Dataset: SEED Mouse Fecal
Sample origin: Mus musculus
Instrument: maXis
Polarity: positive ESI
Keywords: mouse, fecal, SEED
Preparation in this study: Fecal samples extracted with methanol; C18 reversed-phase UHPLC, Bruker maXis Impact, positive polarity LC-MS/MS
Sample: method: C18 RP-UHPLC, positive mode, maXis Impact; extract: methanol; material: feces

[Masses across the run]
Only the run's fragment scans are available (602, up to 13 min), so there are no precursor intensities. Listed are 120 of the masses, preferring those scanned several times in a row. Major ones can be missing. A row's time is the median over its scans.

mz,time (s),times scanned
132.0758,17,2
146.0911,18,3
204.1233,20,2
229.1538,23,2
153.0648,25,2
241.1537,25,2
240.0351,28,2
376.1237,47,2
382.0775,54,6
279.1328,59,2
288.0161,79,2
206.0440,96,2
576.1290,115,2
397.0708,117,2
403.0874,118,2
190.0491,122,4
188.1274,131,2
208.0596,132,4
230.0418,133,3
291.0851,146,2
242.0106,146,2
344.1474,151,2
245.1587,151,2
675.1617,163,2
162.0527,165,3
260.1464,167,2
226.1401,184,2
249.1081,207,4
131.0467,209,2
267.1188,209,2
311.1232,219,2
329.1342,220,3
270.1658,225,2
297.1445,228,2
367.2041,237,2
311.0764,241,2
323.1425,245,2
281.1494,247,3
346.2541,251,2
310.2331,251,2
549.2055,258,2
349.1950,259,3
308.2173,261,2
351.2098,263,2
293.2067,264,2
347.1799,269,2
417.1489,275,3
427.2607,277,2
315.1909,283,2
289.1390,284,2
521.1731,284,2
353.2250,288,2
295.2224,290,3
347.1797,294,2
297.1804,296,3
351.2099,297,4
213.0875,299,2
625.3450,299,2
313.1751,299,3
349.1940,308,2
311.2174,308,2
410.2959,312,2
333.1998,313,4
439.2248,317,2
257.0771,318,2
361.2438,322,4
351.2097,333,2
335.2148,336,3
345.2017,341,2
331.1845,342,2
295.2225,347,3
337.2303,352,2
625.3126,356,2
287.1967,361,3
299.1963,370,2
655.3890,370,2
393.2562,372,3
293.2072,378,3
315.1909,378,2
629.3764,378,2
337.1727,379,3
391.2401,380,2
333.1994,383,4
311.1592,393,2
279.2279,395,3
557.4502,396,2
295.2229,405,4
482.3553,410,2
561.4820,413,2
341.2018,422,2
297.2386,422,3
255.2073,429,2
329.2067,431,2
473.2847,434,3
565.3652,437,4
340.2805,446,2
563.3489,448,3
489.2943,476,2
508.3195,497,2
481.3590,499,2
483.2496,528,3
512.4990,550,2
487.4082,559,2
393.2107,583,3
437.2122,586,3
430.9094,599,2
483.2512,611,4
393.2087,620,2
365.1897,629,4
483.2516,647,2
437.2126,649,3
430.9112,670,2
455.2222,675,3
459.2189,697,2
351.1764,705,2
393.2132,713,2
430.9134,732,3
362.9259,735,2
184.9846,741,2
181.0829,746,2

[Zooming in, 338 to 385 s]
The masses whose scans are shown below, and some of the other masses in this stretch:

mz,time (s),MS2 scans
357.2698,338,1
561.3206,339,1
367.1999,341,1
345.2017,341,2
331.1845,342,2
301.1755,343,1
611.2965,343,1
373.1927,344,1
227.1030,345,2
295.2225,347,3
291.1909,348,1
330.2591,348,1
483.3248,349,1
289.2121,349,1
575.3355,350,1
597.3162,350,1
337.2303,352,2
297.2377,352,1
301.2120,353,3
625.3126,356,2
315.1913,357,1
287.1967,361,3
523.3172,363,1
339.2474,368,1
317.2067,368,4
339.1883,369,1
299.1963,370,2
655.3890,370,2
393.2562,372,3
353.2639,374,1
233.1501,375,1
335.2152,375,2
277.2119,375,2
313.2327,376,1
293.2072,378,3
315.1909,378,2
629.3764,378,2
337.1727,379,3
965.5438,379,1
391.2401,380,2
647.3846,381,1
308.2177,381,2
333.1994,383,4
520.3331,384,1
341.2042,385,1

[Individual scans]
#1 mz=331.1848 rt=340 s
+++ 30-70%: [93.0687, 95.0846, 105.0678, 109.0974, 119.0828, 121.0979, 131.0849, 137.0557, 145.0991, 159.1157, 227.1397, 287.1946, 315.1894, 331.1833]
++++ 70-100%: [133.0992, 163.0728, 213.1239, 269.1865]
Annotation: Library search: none. Tentative formulas, best first: C15H27N2O6+, score 0.10. Mass differences fit CO2 to 287.1946.

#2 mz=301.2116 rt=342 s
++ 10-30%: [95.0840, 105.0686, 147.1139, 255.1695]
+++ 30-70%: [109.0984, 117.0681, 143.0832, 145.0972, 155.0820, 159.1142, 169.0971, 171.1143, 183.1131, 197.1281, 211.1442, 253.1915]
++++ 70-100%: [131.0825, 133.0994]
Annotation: Best ion formula, uncertain: C18H30NaO2+. This ion alone may not settle the call.
Fragment ions:
  255.1695 C16H24NaO+ (loss of C2H6O)

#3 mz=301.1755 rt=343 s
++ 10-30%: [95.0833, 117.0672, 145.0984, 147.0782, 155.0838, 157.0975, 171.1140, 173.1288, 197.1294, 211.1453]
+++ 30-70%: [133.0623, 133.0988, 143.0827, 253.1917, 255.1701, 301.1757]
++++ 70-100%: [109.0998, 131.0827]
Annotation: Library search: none. Tentative formulas, best first: C14H25N2O5+, score 0.87. Top candidate: [M+H]+ of C14H24N2O5. Assuming C14H25N2O5+: fragment formulas: 255.1701 C13H23N2O3+, 211.1453 C11H19N2O2+, 197.1294 C10H17N2O2+, 173.1288 C8H17N2O2+, 171.1140 C8H15N2O2+, 157.0975 C7H13N2O2+, 155.0838 C12H11+, 145.0984 C6H13N2O2+, 143.0827 C6H11N2O2+, 133.0988 C5H13N2O2+, 133.0623 C4H9N2O3+, 131.0827 C5H11N2O2+, 117.0672 C4H9N2O2+, 109.0998 C8H13+. Mass differences fit CH2O2 to 255.1701.

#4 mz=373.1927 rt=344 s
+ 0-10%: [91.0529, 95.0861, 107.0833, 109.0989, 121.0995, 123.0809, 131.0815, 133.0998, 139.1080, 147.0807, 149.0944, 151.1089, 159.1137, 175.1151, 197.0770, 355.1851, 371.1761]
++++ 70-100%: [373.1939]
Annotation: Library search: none. No confident formula. By mass alone: 95.0861 C7H11+.

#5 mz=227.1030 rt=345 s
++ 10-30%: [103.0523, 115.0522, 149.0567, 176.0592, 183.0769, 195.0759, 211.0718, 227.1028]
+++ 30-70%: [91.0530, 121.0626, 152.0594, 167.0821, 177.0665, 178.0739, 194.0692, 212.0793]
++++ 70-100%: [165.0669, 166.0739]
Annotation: Probably not a sample metabolite as such: calcium adduct ion, CaC4H19N4O4+.

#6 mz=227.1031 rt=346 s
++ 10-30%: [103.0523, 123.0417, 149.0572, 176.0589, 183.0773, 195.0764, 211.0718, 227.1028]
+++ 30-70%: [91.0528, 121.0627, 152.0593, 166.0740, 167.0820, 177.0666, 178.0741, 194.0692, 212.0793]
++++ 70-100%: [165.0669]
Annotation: Probably not a sample metabolite as such: calcium adduct ion, CaC4H19N4O4+.

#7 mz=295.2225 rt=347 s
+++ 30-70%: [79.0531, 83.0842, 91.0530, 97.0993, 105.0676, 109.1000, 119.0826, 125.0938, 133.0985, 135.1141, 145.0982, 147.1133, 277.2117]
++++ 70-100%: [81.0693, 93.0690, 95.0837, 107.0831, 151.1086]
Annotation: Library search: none. No confident formula. Mass differences fit H2O to 277.2117. By mass alone: 83.0842 C6H11+.

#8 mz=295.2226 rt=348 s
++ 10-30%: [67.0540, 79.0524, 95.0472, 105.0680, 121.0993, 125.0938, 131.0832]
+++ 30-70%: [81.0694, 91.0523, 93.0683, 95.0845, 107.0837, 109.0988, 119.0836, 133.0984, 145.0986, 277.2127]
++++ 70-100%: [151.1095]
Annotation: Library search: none. No confident formula. Mass differences fit H2O to 277.2127.

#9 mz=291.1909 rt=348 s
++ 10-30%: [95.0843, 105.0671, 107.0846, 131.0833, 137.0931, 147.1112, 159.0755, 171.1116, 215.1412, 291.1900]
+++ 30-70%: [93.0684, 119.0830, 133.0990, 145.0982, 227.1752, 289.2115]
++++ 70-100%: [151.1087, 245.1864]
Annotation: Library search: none. No confident formula. Mass differences fit CH2O2 to 245.1864, CH2O2 + H2O to 227.1752. By mass alone: 147.1112 C6H15N2O2+.

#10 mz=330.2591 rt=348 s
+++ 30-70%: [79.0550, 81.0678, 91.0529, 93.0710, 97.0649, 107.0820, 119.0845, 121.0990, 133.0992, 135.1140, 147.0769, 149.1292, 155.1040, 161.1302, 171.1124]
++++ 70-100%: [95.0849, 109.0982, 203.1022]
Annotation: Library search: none. No confident formula. By mass alone: 93.0710 C7H9+, 79.0550 C6H7+.

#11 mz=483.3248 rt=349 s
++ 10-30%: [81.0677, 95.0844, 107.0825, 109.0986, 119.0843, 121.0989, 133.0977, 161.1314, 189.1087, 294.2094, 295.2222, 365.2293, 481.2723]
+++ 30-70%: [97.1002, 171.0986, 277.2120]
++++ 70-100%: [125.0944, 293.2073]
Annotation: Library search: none. No confident formula. By mass alone: 97.1002 C7H13+.

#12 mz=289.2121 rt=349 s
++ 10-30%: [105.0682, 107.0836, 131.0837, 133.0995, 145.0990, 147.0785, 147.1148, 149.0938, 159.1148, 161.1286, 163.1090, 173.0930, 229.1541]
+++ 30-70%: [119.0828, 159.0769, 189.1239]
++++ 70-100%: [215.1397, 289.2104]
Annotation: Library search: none. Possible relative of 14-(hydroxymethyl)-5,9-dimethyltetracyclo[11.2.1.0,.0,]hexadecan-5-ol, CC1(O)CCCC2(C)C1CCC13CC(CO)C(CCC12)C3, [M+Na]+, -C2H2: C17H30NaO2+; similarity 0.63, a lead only. Tentative formulas, best first: C14H29N2O4+, score 0.52. Top candidate: [M+H]+ of C14H28N2O4. Assuming C14H29N2O4+: assigned ions: 229.1541 C11H21N2O3+, 215.1397 C10H19N2O3+, 189.1239 C8H17N2O3+, 173.0930 C7H13N2O3+, 163.1090 C6H15N2O3+, 161.1286 C7H17N2O2+, 159.0769 C6H11N2O3+, 149.0938 C5H13N2O3+, 133.0995 C10H13+, 131.0837 C10H11+, 119.0828 C4H11N2O2+, 105.0682 C8H9+.

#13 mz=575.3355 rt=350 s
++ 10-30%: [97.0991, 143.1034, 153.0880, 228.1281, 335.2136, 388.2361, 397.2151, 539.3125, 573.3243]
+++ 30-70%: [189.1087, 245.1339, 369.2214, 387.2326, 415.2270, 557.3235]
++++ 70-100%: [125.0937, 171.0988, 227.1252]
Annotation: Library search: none. No confident formula. Mass differences fit H2O to 557.3235, 2 H2O to 539.3125.

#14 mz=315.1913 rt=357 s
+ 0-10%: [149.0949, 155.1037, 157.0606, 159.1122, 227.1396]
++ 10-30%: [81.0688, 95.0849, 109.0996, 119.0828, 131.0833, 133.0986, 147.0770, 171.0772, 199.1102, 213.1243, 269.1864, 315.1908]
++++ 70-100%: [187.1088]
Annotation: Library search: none. Tentative formulas, best first: C15H27N2O5+, score 0.86. Top candidate: [M+H]+ of C15H26N2O5. Assuming C15H27N2O5+: fragments: 269.1864 C14H25N2O3+, 227.1396 C11H19N2O3+, 213.1243 C10H17N2O3+, 199.1102 C14H15O+, 187.1088 C8H15N2O3+, 171.0772 C7H11N2O3+, 159.1122 C7H15N2O2+, 157.0606 C6H9N2O3+, 149.0949 C10H13O+, 147.0770 C5H11N2O3+, 133.0986 C5H13N2O2+, 119.0828 C4H11N2O2+, 109.0996 C8H13+, 95.0849 C7H11+, 81.0688 C6H9+. Mass differences fit CH2O2 to 269.1864.

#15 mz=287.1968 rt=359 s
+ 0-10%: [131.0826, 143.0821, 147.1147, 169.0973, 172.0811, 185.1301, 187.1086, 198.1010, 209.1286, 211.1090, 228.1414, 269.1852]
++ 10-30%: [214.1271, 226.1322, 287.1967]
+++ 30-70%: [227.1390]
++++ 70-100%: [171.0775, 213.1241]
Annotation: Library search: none. Tentative formulas, best first: C14H27N2O4+, score 0.86. Top candidate: [M+H]+ of C14H26N2O4. Assuming C14H27N2O4+: fragment formulas: 269.1852 C14H25N2O3+, 227.1390 C11H19N2O3+, 213.1241 C10H17N2O3+, 209.1286 C11H17N2O2+, 187.1086 C8H15N2O3+, 171.0775 C7H11N2O3+, 143.0821 C6H11N2O2+, 131.0826 C5H11N2O2+.

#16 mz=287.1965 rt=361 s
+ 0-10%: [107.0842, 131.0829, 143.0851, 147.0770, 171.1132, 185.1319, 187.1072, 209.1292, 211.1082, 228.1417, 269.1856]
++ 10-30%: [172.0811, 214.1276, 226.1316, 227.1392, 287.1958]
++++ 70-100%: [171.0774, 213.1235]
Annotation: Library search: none. Tentative formulas, best first: C14H27N2O4+, score 0.84. Top candidate: [M+H]+ of C14H26N2O4. Assuming C14H27N2O4+: fragments: 269.1856 C14H25N2O3+, 227.1392 C11H19N2O3+, 213.1235 C10H17N2O3+, 171.0774 C7H11N2O3+, 131.0829 C5H11N2O2+.

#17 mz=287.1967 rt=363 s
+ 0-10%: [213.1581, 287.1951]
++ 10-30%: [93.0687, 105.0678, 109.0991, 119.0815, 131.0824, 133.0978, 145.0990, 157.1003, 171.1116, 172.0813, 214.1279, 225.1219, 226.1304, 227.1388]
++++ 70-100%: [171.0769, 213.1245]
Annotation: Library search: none. Tentative formulas, best first: C14H27N2O4+, score 0.84. Top candidate: [M+H]+ of C14H26N2O4. Assuming C14H27N2O4+: assigned product ions: 227.1388 C11H19N2O3+, 225.1219 C11H17N2O3+, 213.1581 C11H21N2O2+, 213.1245 C10H17N2O3+, 171.1116 C8H15N2O2+, 171.0769 C7H11N2O3+, 157.1003 C12H13+, 133.0978 C5H13N2O2+, 131.0824 C5H11N2O2+, 119.0815 C4H11N2O2+, 93.0687 C7H9+.

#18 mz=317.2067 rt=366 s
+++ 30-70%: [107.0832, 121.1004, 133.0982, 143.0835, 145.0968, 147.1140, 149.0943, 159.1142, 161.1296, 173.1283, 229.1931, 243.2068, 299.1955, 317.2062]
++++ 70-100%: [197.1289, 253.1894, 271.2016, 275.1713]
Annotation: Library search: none. Tentative formulas, best first: C15H29N2O5+, score 0.88. Top candidate: [M+H]+ of C15H28N2O5. Assuming C15H29N2O5+: assigned product ions: 299.1955 C15H27N2O4+, 271.2016 C14H27N2O3+, 253.1894 C14H25N2O2+, 243.2068 C13H27N2O2+, 229.1931 C12H25N2O2+, 197.1289 C10H17N2O2+, 173.1283 C8H17N2O2+, 161.1296 C7H17N2O2+, 159.1142 C7H15N2O2+, 149.0943 C10H13O+, 147.1140 C6H15N2O2+, 145.0968 C6H13N2O2+, 133.0982 C5H13N2O2+, 121.1004 C9H13+, 107.0832 C3H11N2O2+. Mass differences fit H2O to 299.1955, CH2O2 to 271.2016, CH2O2 + H2O to 253.1894, C2H2O3 to 243.2068.

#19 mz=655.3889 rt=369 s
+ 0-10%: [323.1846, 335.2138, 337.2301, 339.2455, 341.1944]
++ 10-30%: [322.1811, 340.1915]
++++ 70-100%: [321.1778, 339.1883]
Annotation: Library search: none. Tentative formulas, best first: C35H61O7P2+, score 0.22.

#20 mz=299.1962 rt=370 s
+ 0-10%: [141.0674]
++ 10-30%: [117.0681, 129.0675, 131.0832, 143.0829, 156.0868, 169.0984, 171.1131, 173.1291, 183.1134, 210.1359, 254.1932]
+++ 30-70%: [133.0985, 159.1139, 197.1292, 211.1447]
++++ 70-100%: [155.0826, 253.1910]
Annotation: The ion is best explained as C15H27N2O4+.
Fragment ions:
  117.0681 C9H9+
  129.0675 C5H9N2O2+
  131.0832 C5H11N2O2+
  133.0985 C5H13N2O2+
  141.0674 C6H9N2O2+
  143.0829 C6H11N2O2+
  155.0826 C7H11N2O2+
  159.1139 C7H15N2O2+
  169.0984 C8H13N2O2+
  171.1131 C8H15N2O2+
  173.1291 C8H17N2O2+
  183.1134 C9H15N2O2+
  197.1292 C10H17N2O2+
  211.1447 C11H19N2O2+ (loss of C4H8O2)
  253.1910 C14H25N2O2+ (loss of CH2O2)

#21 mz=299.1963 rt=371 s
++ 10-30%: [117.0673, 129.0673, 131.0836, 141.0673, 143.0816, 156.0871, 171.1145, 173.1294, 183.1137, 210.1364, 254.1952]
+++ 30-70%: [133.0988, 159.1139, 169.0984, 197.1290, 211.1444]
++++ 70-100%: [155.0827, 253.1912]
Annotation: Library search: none. Tentative formulas, best first: C15H27N2O4+, score 0.90. Top candidate: [M+H]+ of C15H26N2O4. Assuming C15H27N2O4+: fragment formulas: 253.1912 C14H25N2O2+, 211.1444 C11H19N2O2+, 197.1290 C10H17N2O2+, 183.1137 C9H15N2O2+, 173.1294 C8H17N2O2+, 171.1145 C8H15N2O2+, 169.0984 C8H13N2O2+, 159.1139 C7H15N2O2+, 155.0827 C7H11N2O2+, 143.0816 C6H11N2O2+, 141.0673 C6H9N2O2+, 133.0988 C5H13N2O2+, 129.0673 C5H9N2O2+, 117.0673 C4H9N2O2+. Mass differences fit CH2O2 to 253.1912.

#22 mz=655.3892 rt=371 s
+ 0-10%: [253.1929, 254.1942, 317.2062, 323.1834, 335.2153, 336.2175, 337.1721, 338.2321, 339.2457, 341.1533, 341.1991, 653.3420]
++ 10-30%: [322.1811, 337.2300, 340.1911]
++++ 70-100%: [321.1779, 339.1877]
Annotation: Best ion formula, uncertain: C40H56NaO6+. Much of the strong signal is not assigned to this ion.

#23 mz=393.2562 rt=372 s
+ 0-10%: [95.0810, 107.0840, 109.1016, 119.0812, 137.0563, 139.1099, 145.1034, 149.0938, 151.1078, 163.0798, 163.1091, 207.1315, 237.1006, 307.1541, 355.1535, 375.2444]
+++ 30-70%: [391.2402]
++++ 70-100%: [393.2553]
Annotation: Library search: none. No confident formula. Mass differences fit H2O to 375.2444. By mass alone: 109.1016 C8H13+.

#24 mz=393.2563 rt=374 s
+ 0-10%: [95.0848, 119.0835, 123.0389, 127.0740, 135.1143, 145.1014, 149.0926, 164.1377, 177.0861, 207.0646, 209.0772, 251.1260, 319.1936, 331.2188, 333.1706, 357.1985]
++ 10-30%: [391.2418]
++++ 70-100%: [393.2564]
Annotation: Best ion formula, uncertain: C21H38NaO5+. A better scan would help confirm this.

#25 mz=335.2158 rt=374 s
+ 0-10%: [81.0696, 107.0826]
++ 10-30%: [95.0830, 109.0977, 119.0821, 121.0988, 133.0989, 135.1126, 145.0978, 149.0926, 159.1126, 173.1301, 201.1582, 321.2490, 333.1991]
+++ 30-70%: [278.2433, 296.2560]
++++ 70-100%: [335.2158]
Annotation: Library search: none. No confident formula.

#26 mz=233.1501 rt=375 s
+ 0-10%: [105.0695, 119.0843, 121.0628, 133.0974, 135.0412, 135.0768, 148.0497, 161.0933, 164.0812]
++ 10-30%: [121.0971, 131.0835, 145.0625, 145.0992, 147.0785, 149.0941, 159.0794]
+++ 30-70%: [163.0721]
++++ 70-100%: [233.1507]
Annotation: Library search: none. Tentative formulas, best first: C13H22NaO2+, score 0.18.

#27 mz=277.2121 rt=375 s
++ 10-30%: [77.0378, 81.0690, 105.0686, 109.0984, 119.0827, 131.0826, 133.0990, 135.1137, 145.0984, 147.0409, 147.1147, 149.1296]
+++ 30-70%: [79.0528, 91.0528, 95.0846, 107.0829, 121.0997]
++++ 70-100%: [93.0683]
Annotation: Best ion formula, uncertain: C16H30NaO2+.

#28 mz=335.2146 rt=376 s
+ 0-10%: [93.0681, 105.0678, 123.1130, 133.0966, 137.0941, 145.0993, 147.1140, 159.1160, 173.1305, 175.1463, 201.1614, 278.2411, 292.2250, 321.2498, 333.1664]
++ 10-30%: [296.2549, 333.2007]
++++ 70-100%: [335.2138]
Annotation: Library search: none. No confident formula.

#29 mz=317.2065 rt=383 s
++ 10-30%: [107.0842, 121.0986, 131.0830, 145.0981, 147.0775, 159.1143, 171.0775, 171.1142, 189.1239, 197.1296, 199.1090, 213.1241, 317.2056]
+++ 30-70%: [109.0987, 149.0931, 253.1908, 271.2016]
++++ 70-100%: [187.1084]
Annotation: Best ion formula, uncertain: C15H29N2O5+. The call may need more than this one scan.
Fragment ions:
  107.0842 C8H11+
  121.0986 C4H13N2O2+
  131.0830 C5H11N2O2+
  145.0981 C6H13N2O2+
  147.0775 C5H11N2O3+
  149.0931 C5H13N2O3+
  159.1143 C7H15N2O2+
  171.0775 C7H11N2O3+
  171.1142 C8H15N2O2+
  187.1084 C8H15N2O3+
  189.1239 C8H17N2O3+
  197.1296 C10H17N2O2+
  199.1090 C9H15N2O3+
  213.1241 C10H17N2O3+
  253.1908 C14H25N2O2+ (loss of CH2O2 + H2O)
  271.2016 C14H27N2O3+ (loss of CH2O2)
  317.2056 precursor

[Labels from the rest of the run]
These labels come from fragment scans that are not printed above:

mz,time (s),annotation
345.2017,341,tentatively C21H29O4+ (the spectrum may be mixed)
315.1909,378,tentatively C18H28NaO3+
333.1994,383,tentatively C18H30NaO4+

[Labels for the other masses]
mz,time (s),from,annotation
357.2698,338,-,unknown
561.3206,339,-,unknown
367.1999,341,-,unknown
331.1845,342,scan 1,unknown
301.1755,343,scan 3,unknown
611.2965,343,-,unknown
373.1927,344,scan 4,unknown
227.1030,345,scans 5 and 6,probably a calcium adduct ion
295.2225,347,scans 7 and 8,unknown
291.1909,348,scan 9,unknown
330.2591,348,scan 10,unknown
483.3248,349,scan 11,unknown
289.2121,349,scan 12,unknown
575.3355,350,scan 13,unknown
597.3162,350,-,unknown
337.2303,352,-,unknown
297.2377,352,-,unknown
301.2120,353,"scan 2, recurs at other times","tentatively C18H30NaO2+ (perhaps background, or a peak's tail)"
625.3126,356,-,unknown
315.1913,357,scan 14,unknown
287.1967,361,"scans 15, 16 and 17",unknown
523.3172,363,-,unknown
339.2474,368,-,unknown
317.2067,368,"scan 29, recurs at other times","tentatively C15H29N2O5+ (perhaps background, or a peak's tail)"
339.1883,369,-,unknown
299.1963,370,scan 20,C15H27N2O4+
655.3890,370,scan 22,tentatively C40H56NaO6+ (the spectrum may be mixed)
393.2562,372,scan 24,tentatively C21H38NaO5+
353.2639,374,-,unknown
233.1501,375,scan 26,unknown
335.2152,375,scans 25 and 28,unknown
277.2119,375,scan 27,tentatively C16H30NaO2+
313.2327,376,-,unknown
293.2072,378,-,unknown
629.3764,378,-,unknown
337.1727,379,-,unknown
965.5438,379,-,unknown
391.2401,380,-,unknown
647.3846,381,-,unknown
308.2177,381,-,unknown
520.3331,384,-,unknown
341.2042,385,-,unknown